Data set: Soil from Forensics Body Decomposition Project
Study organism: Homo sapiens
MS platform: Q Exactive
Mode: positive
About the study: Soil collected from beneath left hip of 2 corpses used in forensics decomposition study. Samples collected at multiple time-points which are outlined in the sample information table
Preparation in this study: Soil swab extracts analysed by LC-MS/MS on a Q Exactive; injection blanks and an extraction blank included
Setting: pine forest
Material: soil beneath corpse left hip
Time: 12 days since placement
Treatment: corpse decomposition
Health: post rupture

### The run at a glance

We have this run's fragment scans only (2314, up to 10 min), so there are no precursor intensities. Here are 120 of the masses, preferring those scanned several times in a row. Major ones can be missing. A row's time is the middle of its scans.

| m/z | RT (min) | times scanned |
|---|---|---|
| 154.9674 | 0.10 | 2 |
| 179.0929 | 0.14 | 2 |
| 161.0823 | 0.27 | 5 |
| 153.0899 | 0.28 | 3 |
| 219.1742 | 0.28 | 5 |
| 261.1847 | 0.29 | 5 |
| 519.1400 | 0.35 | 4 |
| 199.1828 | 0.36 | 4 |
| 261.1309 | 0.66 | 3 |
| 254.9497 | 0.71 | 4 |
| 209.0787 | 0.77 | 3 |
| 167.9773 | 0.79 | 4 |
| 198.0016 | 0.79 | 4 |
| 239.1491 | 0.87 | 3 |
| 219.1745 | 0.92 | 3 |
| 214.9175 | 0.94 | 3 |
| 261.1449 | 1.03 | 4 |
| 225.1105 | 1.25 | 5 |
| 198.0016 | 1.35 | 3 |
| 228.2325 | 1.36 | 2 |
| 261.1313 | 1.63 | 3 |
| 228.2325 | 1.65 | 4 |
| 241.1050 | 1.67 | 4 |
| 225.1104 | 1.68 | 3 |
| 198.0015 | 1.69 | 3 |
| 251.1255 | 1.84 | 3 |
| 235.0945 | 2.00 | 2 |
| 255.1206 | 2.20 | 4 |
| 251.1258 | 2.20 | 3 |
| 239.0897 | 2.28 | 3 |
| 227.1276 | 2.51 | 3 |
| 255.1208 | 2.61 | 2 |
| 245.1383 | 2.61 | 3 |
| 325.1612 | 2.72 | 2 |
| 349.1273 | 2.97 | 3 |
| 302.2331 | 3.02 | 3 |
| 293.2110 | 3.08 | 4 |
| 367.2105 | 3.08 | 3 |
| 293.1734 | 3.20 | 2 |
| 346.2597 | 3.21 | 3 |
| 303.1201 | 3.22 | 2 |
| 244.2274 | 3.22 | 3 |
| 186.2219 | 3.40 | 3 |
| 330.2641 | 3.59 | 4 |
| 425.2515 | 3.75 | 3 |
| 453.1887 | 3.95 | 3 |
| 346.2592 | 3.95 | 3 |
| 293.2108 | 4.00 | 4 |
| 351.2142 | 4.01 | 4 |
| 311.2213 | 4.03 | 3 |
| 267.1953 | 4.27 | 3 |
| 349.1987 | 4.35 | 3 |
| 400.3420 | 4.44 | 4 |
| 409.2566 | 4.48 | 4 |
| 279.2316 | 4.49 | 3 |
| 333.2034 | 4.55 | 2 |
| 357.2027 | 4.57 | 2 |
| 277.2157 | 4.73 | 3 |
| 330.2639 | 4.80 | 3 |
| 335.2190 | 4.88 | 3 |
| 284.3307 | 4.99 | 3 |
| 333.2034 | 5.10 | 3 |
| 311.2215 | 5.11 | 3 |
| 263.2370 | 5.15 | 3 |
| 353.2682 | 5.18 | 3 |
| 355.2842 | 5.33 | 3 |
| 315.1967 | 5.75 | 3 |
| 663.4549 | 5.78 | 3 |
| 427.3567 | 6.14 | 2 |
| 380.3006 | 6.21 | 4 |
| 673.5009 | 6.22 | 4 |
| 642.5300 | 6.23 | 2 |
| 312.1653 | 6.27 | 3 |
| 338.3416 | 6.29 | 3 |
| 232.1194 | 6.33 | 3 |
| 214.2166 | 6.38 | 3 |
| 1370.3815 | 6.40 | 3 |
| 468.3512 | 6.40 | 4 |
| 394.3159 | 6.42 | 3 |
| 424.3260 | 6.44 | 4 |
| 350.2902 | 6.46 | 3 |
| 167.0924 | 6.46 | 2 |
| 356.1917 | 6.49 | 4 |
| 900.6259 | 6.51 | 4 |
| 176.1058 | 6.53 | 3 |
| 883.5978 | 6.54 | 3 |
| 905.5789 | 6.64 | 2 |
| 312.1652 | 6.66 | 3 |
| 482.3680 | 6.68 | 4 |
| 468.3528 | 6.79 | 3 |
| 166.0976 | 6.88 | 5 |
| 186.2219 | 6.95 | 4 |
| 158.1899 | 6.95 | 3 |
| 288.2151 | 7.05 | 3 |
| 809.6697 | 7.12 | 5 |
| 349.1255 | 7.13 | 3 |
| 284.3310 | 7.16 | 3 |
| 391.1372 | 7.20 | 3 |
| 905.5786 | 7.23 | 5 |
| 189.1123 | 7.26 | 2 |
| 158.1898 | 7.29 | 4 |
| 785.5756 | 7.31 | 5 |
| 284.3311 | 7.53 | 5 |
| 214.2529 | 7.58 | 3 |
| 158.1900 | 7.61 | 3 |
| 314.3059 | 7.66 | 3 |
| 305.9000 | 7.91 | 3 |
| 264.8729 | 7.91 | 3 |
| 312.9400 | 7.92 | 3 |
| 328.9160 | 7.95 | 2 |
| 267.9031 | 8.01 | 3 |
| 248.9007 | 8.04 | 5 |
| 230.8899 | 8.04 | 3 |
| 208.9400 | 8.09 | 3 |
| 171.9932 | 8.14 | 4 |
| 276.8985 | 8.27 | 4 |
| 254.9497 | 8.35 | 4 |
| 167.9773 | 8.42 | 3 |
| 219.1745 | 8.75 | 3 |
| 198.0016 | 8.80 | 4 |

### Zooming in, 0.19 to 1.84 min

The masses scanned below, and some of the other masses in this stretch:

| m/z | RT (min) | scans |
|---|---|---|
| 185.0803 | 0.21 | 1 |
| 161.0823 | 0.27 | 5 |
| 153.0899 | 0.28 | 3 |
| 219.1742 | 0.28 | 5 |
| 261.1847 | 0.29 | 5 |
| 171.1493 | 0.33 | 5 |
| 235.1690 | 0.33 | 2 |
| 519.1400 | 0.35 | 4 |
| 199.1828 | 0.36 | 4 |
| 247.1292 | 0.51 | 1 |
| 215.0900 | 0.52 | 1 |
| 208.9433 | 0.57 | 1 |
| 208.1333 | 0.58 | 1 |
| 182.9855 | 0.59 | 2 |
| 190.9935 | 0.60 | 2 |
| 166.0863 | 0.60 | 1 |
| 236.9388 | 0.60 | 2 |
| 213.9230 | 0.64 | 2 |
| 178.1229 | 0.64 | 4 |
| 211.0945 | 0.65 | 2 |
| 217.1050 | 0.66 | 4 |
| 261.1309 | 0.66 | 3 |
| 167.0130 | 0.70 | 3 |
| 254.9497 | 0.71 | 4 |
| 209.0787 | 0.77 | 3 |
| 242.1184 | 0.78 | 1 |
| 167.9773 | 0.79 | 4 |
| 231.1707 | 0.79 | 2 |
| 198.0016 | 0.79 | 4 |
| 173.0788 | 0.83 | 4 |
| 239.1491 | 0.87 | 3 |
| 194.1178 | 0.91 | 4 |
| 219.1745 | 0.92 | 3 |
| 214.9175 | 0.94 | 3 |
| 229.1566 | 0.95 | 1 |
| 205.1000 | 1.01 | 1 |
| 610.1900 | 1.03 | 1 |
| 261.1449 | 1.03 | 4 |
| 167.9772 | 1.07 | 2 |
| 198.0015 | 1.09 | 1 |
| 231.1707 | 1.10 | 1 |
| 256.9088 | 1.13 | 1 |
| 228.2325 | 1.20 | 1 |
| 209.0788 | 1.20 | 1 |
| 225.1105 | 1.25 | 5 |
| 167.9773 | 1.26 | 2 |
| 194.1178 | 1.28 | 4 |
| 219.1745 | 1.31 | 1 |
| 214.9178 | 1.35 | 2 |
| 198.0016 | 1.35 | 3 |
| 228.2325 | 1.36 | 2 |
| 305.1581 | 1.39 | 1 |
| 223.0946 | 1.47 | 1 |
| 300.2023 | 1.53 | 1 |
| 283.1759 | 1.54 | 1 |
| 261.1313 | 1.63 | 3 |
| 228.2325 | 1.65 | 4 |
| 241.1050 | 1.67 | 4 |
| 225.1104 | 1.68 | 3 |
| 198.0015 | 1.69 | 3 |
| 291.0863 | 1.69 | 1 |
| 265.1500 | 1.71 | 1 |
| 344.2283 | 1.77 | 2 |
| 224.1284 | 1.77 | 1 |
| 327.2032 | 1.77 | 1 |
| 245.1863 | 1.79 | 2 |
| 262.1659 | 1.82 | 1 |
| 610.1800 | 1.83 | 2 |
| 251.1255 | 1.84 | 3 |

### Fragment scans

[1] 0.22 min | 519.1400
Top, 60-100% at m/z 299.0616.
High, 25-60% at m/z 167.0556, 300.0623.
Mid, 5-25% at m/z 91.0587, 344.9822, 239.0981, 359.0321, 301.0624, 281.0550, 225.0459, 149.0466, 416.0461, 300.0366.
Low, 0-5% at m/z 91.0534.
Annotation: Likely siloxane background ion. Confidence 0.95.

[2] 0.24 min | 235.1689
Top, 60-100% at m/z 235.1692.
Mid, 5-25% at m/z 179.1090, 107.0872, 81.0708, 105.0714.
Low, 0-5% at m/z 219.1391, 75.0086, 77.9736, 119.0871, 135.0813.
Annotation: Composition C15H23O2+; not identified further. This scan alone may not settle the call.

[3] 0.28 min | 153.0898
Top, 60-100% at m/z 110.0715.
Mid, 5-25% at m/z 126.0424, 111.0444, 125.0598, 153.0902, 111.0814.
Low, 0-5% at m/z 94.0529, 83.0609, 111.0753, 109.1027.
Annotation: Ion C9H13O2+, likely [M+H]+ of C9H12O2; structure open.

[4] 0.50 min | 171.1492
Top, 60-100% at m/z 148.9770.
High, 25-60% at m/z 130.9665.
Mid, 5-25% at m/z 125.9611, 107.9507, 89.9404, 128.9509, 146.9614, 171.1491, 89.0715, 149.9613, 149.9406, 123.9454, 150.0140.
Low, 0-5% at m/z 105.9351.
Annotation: Ion formula probably C9H19N2O+. This scan alone may not settle the call. Some main peaks are unassigned, so the spectrum may be mixed.

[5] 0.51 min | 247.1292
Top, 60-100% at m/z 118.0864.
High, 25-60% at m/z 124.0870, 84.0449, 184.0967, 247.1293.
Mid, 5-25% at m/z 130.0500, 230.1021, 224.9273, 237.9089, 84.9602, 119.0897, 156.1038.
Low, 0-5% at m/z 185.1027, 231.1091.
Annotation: Ion C10H19N2O5+, likely [M+H]+ of C10H18N2O5; structure open. Confidence 0.99.
Ranked candidates for C10H18N2O5 [M+H]+: gamma-glutamylvaline, CC(C)C(NC(=O)CCC(N)C(=O)O)C(=O)O, p=0.22 | 2-amino-5-[[(1S)-1-carboxybutyl]amino]-5-oxopentanoic acid, CCCC(NC(=O)CCC(N)C(=O)O)C(=O)O, p=0.15 | other, p=0.63
Peak assignments: 247.1293 precursor | 230.1021 C10H16NO5+ | 184.0967 C9H14NO3+ | 130.0500 C5H8NO3+ | 118.0864 C5H12NO2+ | 84.0449 C4H6NO+

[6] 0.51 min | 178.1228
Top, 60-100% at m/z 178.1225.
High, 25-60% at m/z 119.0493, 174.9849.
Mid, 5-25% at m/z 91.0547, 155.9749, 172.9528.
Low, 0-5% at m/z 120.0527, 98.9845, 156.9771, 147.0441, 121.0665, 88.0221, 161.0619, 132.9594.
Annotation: Ion formula probably C11H16NO+.

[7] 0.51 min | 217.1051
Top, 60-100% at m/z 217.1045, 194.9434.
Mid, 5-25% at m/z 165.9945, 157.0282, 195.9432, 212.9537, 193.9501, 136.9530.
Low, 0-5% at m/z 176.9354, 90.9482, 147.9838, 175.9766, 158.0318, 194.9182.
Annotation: Likely inorganic or metal-containing ion. Confidence 0.80.

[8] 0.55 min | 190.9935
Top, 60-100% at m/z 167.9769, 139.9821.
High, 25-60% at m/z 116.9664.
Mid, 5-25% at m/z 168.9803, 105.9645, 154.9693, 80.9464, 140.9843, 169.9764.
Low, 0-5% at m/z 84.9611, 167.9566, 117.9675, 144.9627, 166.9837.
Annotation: Likely inorganic or metal-containing ion. Confidence 0.80.

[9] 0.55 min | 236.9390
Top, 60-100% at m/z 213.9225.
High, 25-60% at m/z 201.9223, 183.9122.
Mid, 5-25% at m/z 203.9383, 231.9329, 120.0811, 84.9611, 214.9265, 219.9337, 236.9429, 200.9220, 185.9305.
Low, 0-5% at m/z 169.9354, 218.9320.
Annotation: Likely inorganic or metal-containing ion. Confidence 0.80.

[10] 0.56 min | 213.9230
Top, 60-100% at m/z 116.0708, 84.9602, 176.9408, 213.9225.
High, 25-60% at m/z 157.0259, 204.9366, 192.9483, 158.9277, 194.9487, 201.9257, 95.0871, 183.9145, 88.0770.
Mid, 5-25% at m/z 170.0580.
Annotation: Likely inorganic or metal-containing ion. This scan alone may not settle the call. Confidence 0.78.

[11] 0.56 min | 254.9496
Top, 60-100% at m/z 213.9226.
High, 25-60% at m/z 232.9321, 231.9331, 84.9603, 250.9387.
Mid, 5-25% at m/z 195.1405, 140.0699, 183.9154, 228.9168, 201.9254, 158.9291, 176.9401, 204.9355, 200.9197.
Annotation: Likely inorganic or metal-containing ion. Confidence 0.80.

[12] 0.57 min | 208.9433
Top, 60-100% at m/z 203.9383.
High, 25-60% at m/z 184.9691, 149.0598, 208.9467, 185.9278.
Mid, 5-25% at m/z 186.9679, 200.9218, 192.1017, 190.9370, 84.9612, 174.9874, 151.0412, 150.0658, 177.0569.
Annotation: Likely inorganic or metal-containing ion. Confidence 0.80.

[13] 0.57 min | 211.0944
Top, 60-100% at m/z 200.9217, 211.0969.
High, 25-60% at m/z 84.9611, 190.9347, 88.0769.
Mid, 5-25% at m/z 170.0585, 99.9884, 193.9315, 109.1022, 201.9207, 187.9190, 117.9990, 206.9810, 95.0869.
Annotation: Ion formula probably C11H15O4+. Some main peaks are unassigned, so the spectrum may be mixed.

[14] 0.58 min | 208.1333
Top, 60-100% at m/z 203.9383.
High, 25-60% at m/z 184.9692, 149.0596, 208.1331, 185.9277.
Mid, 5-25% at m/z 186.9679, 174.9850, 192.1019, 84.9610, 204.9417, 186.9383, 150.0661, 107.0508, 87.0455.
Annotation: Ion formula probably C12H18NO2+. Some main peaks are unassigned, so the spectrum may be mixed.

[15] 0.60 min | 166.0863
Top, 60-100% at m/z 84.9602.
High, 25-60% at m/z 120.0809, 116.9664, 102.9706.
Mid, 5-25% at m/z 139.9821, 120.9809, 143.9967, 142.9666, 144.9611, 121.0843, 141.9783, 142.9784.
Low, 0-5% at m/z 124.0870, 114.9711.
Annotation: Composition C9H12NO2+; not identified further. This scan alone may not settle the call. Some main peaks are unassigned, so the spectrum may be mixed.

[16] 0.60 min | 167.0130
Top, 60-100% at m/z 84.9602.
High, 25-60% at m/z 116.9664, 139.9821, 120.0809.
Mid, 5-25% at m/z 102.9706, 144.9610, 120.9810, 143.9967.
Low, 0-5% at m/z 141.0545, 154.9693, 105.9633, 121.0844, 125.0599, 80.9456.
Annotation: Likely inorganic or metal-containing ion. Confidence 0.80.

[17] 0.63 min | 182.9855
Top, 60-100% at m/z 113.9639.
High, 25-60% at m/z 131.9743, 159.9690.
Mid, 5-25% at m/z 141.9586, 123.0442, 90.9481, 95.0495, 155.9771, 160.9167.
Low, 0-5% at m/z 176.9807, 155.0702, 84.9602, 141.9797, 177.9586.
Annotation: Likely inorganic or metal-containing ion. Confidence 0.80.

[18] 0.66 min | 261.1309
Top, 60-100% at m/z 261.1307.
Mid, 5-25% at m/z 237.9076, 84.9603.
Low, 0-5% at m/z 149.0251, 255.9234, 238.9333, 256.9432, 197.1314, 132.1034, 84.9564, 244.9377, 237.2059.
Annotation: Composition C10H22NaO6+; not identified further. Another ion of the same compound would help confirm this.

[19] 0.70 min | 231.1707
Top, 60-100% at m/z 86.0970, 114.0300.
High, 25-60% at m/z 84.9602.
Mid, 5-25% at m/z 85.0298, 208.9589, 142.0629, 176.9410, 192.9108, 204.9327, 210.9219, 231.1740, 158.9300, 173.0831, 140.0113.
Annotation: Ion C11H23N2O3+, likely [M+H]+ of C11H22N2O3; structure open.

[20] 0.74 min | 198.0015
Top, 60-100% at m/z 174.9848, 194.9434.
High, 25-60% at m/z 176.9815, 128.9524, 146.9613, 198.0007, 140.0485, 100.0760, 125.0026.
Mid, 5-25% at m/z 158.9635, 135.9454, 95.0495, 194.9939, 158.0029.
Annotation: Reads as calcium adduct ion (CaC7H10O2S+). Confidence 0.71.

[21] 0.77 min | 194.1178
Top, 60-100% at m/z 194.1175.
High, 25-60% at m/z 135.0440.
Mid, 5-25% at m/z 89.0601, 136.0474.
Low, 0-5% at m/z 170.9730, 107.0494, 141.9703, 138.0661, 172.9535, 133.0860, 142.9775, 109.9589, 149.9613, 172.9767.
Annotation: Composition C11H16NO2+; not identified further. Confidence 0.99.
Peak assignments: 194.1175 precursor | 135.0440 C8H7O2+ | 107.0494 C7H7O+

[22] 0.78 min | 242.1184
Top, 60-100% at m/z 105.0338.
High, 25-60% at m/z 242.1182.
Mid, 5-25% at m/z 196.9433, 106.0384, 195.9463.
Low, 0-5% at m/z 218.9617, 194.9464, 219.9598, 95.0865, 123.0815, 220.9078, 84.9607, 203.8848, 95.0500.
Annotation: Candidate ion formulas, none certain: C15H16NO2+ 0.52. If right, neutral C15H15NO2, [M+H]+.

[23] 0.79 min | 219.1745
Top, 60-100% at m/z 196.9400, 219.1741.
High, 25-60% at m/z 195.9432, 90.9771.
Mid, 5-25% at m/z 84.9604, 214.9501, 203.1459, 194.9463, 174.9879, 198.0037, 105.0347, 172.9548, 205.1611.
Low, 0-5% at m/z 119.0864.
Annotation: Ion formula probably C15H23O+. This spectrum alone may not be enough to confirm it. Some main peaks are unassigned, so the spectrum may be mixed.

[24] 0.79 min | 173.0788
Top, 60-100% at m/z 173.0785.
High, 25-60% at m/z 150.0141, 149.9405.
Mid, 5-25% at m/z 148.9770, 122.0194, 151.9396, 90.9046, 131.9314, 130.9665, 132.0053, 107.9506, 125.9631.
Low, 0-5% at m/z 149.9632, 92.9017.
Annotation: Ion formula probably C6H14NaO4+. This spectrum alone may not be enough to confirm it. Some main peaks are unassigned, so the spectrum may be mixed.

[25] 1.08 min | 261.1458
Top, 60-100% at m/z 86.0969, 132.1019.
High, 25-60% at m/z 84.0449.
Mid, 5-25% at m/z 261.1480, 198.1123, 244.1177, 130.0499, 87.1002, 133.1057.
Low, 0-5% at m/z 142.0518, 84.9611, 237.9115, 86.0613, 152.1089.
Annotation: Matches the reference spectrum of gamma-Glutamylleucine. Formula C11H20N2O5, ion [M+H]+, structure NC(CCC(=O)NC(CC(C)C)C(=O)O)C(=O)O. Isomers are not excluded. (Organic acids and derivatives / Carboxylic acids and derivatives).
Peak assignments: 261.1480 precursor | 244.1177 C11H18NO5+ | 198.1123 C10H16NO3+ | 132.1019 C6H14NO2+ | 130.0499 C5H8NO3+ | 86.0969 C5H12N+ | 84.0449 C4H6NO+

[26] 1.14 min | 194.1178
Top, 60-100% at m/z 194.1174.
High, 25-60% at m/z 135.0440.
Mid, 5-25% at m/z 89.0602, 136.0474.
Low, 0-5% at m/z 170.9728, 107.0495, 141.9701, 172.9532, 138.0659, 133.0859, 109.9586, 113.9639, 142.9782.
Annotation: Composition C11H16NO2+; not identified further. Confidence 0.99.
Peak assignments: 194.1174 precursor | 135.0440 C8H7O2+ | 107.0495 C7H7O+

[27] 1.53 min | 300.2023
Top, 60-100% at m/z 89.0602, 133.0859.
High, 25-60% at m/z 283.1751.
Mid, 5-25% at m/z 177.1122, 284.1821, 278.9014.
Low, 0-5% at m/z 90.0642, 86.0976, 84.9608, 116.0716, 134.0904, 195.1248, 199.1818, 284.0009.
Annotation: Best structure, with high confidence: Hexaethylene glycol, OCCOCCOCCOCCOCCOCCO (C12H26O7, [M+NH4]+). Confidence 0.92.
Ranked candidates for C12H26O7 [M+NH4]+: Hexaethylene glycol, OCCOCCOCCOCCOCCOCCO, p=0.92 | other, p=0.08
Peak assignments: 283.1751 C12H27O7+ | 133.0859 C6H13O3+ | 89.0602 C4H9O2+

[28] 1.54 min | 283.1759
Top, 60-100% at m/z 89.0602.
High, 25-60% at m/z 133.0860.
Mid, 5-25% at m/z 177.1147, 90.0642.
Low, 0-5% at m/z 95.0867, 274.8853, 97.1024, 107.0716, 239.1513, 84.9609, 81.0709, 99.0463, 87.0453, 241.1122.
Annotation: Elutes with scan 27, and together they fit one molecule, C12H26O7, as [M+NH4]+ there and [M+H]+ here. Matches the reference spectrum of Hexaethylene glycol. Formula C12H26O7, ion [M+H]+, structure OCCOCCOCCOCCOCCOCCO. Regioisomers cannot be ruled out by MS2. Compound class: Organooxygen compounds.
Peak assignments: 133.0860 C6H13O3+ | 89.0602 C4H9O2+ | 87.0453 C4H7O2+

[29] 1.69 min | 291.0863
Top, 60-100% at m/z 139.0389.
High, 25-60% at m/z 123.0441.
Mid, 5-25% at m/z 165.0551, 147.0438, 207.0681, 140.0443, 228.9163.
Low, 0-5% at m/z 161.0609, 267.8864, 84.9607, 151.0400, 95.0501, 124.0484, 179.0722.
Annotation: epicatechin, C15H14O6, [M+H]+, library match (level 2). SMILES Oc1cc(O)c2c(c1)OC(c1ccc(O)c(O)c1)C(O)C2 Could also be 3`,4,4`,5,7-Pentahydroxyflavan (Oc1cc(O)c2c(c1)OC(c1ccc(O)c(O)c1)CC2O). Class: Flavonoids.
Peak assignments: 165.0551 C9H9O3+ | 161.0609 C10H9O2+ | 151.0400 C8H7O3+ | 147.0438 C9H7O2+ | 139.0389 C7H7O3+ | 123.0441 C7H7O2+ | 95.0501 C6H7O+

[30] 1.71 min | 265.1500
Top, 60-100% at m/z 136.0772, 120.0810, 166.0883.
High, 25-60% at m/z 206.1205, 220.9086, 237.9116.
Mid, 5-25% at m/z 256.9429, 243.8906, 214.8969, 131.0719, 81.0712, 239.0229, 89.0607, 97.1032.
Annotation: Fragments with one fitting formula: 120.0810 C8H10N+. Possible markers: 120.0810 (phenylalanine immonium).

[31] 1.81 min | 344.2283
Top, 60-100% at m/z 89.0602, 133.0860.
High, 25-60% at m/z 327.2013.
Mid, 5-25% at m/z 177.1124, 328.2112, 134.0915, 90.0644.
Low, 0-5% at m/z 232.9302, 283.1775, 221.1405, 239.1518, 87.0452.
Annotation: Best structure, with high confidence: heptaethylene glycol, OCCOCCOCCOCCOCCOCCOCCO (C14H30O8, [M+NH4]+). Confidence 0.96. Class: Organooxygen compounds.
Ranked candidates for C14H30O8 [M+NH4]+: heptaethylene glycol, OCCOCCOCCOCCOCCOCCOCCO, p=0.96 | other, p=0.04
Peak assignments: 327.2013 C14H31O8+ | 177.1124 C8H17O4+ | 133.0860 C6H13O3+ | 89.0602 C4H9O2+

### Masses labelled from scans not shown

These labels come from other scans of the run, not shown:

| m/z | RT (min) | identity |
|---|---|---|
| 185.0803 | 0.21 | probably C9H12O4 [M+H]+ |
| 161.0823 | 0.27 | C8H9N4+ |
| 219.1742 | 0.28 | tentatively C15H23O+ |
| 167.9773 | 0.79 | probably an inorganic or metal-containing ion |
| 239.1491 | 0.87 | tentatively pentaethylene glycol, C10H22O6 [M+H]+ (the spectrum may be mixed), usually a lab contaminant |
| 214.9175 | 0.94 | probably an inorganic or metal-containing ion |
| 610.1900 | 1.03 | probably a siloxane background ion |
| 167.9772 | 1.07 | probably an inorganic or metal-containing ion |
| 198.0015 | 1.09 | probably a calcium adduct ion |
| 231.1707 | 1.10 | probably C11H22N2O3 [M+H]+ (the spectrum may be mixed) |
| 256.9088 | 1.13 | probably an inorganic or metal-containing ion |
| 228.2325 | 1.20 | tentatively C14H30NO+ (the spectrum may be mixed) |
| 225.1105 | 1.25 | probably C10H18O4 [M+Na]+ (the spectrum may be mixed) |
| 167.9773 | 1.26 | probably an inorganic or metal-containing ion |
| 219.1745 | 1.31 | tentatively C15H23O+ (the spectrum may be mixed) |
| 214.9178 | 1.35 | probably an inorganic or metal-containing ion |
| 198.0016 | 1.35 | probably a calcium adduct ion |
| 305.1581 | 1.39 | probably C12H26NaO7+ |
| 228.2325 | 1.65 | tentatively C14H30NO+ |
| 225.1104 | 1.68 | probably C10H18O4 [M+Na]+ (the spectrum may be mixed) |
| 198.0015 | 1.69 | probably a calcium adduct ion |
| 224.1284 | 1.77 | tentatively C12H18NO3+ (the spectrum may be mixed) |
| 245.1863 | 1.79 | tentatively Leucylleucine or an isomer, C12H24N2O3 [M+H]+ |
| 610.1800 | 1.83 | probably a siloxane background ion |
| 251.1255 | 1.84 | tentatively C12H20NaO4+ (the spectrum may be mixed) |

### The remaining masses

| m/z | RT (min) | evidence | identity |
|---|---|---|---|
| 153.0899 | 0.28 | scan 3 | probably C9H12O2 [M+H]+ |
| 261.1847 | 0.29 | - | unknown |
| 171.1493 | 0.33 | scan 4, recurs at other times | tentatively C9H19N2O+ (the spectrum may be mixed) (perhaps background, or a peak's tail) |
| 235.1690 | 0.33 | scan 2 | probably C15H23O2+ |
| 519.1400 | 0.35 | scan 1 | probably a siloxane background ion |
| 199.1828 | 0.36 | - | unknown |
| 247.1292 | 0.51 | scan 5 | probably C10H18N2O5 [M+H]+ |
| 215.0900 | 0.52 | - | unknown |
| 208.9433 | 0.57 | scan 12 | probably an inorganic or metal-containing ion |
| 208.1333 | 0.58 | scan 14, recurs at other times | tentatively C12H18NO2+ (the spectrum may be mixed) (perhaps background, or a peak's tail) |
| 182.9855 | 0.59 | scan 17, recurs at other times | probably an inorganic or metal-containing ion (perhaps background, or a peak's tail) |
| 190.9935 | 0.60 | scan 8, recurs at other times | probably an inorganic or metal-containing ion (perhaps background, or a peak's tail) |
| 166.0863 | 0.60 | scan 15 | probably C9H12NO2+ (the spectrum may be mixed) |
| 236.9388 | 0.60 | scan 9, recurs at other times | probably an inorganic or metal-containing ion (perhaps background, or a peak's tail) |
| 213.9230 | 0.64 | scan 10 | probably an inorganic or metal-containing ion |
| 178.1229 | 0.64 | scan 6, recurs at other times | tentatively C11H16NO+ (perhaps background, or a peak's tail) |
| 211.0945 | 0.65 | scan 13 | tentatively C11H15O4+ (the spectrum may be mixed) |
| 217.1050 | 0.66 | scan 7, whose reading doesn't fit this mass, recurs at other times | unknown (perhaps background, or a peak's tail) |
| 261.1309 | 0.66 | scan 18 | probably C10H22NaO6+ |
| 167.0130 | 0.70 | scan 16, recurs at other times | probably an inorganic or metal-containing ion (perhaps background, or a peak's tail) |
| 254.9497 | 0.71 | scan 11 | probably an inorganic or metal-containing ion |
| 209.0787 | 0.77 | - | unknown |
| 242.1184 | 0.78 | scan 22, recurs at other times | unknown (perhaps background, or a peak's tail) |
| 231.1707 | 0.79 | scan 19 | probably C11H22N2O3 [M+H]+ |
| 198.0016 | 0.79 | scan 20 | probably a calcium adduct ion |
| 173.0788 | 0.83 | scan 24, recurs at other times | tentatively C6H14NaO4+ (the spectrum may be mixed) (perhaps background, or a peak's tail) |
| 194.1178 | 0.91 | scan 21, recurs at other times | C11H16NO2+ (perhaps background, or a peak's tail) |
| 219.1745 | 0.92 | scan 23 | tentatively C15H23O+ (the spectrum may be mixed) |
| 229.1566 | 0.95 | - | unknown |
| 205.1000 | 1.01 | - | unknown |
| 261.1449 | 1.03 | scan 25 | putatively gamma-Glutamylleucine or an isomer, C11H20N2O5 [M+H]+ |
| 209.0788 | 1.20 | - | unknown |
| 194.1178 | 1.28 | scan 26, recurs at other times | C11H16NO2+ (perhaps background, or a peak's tail) |
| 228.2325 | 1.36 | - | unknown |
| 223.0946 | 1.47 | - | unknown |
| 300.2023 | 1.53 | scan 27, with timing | probably [M+NH4]+ of the molecule that gives 283.1759 (putatively Hexaethylene glycol), usually a lab contaminant |
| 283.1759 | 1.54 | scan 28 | putatively Hexaethylene glycol, C12H26O7 [M+H]+, usually a lab contaminant |
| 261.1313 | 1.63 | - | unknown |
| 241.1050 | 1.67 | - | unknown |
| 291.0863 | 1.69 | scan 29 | putatively epicatechin or an isomer, C15H14O6 [M+H]+ |
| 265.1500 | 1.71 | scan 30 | unknown |
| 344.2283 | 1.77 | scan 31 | heptaethylene glycol, C14H30O8 [M+NH4]+, usually a lab contaminant |
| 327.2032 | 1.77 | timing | probably [M+H]+ of the molecule that gives 344.2283 (heptaethylene glycol), usually a lab contaminant |
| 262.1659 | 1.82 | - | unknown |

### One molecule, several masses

- At 1.54 min, 2 masses probably come from one molecule, putatively Hexaethylene glycol (C12H26O7), usually a lab contaminant: 283.1759 [M+H]+ and 300.2023 [M+NH4]+.
- At 1.77 min, 2 masses probably come from one molecule, heptaethylene glycol (C14H30O8), usually a lab contaminant: 344.2283 [M+NH4]+ and 327.2032 [M+H]+.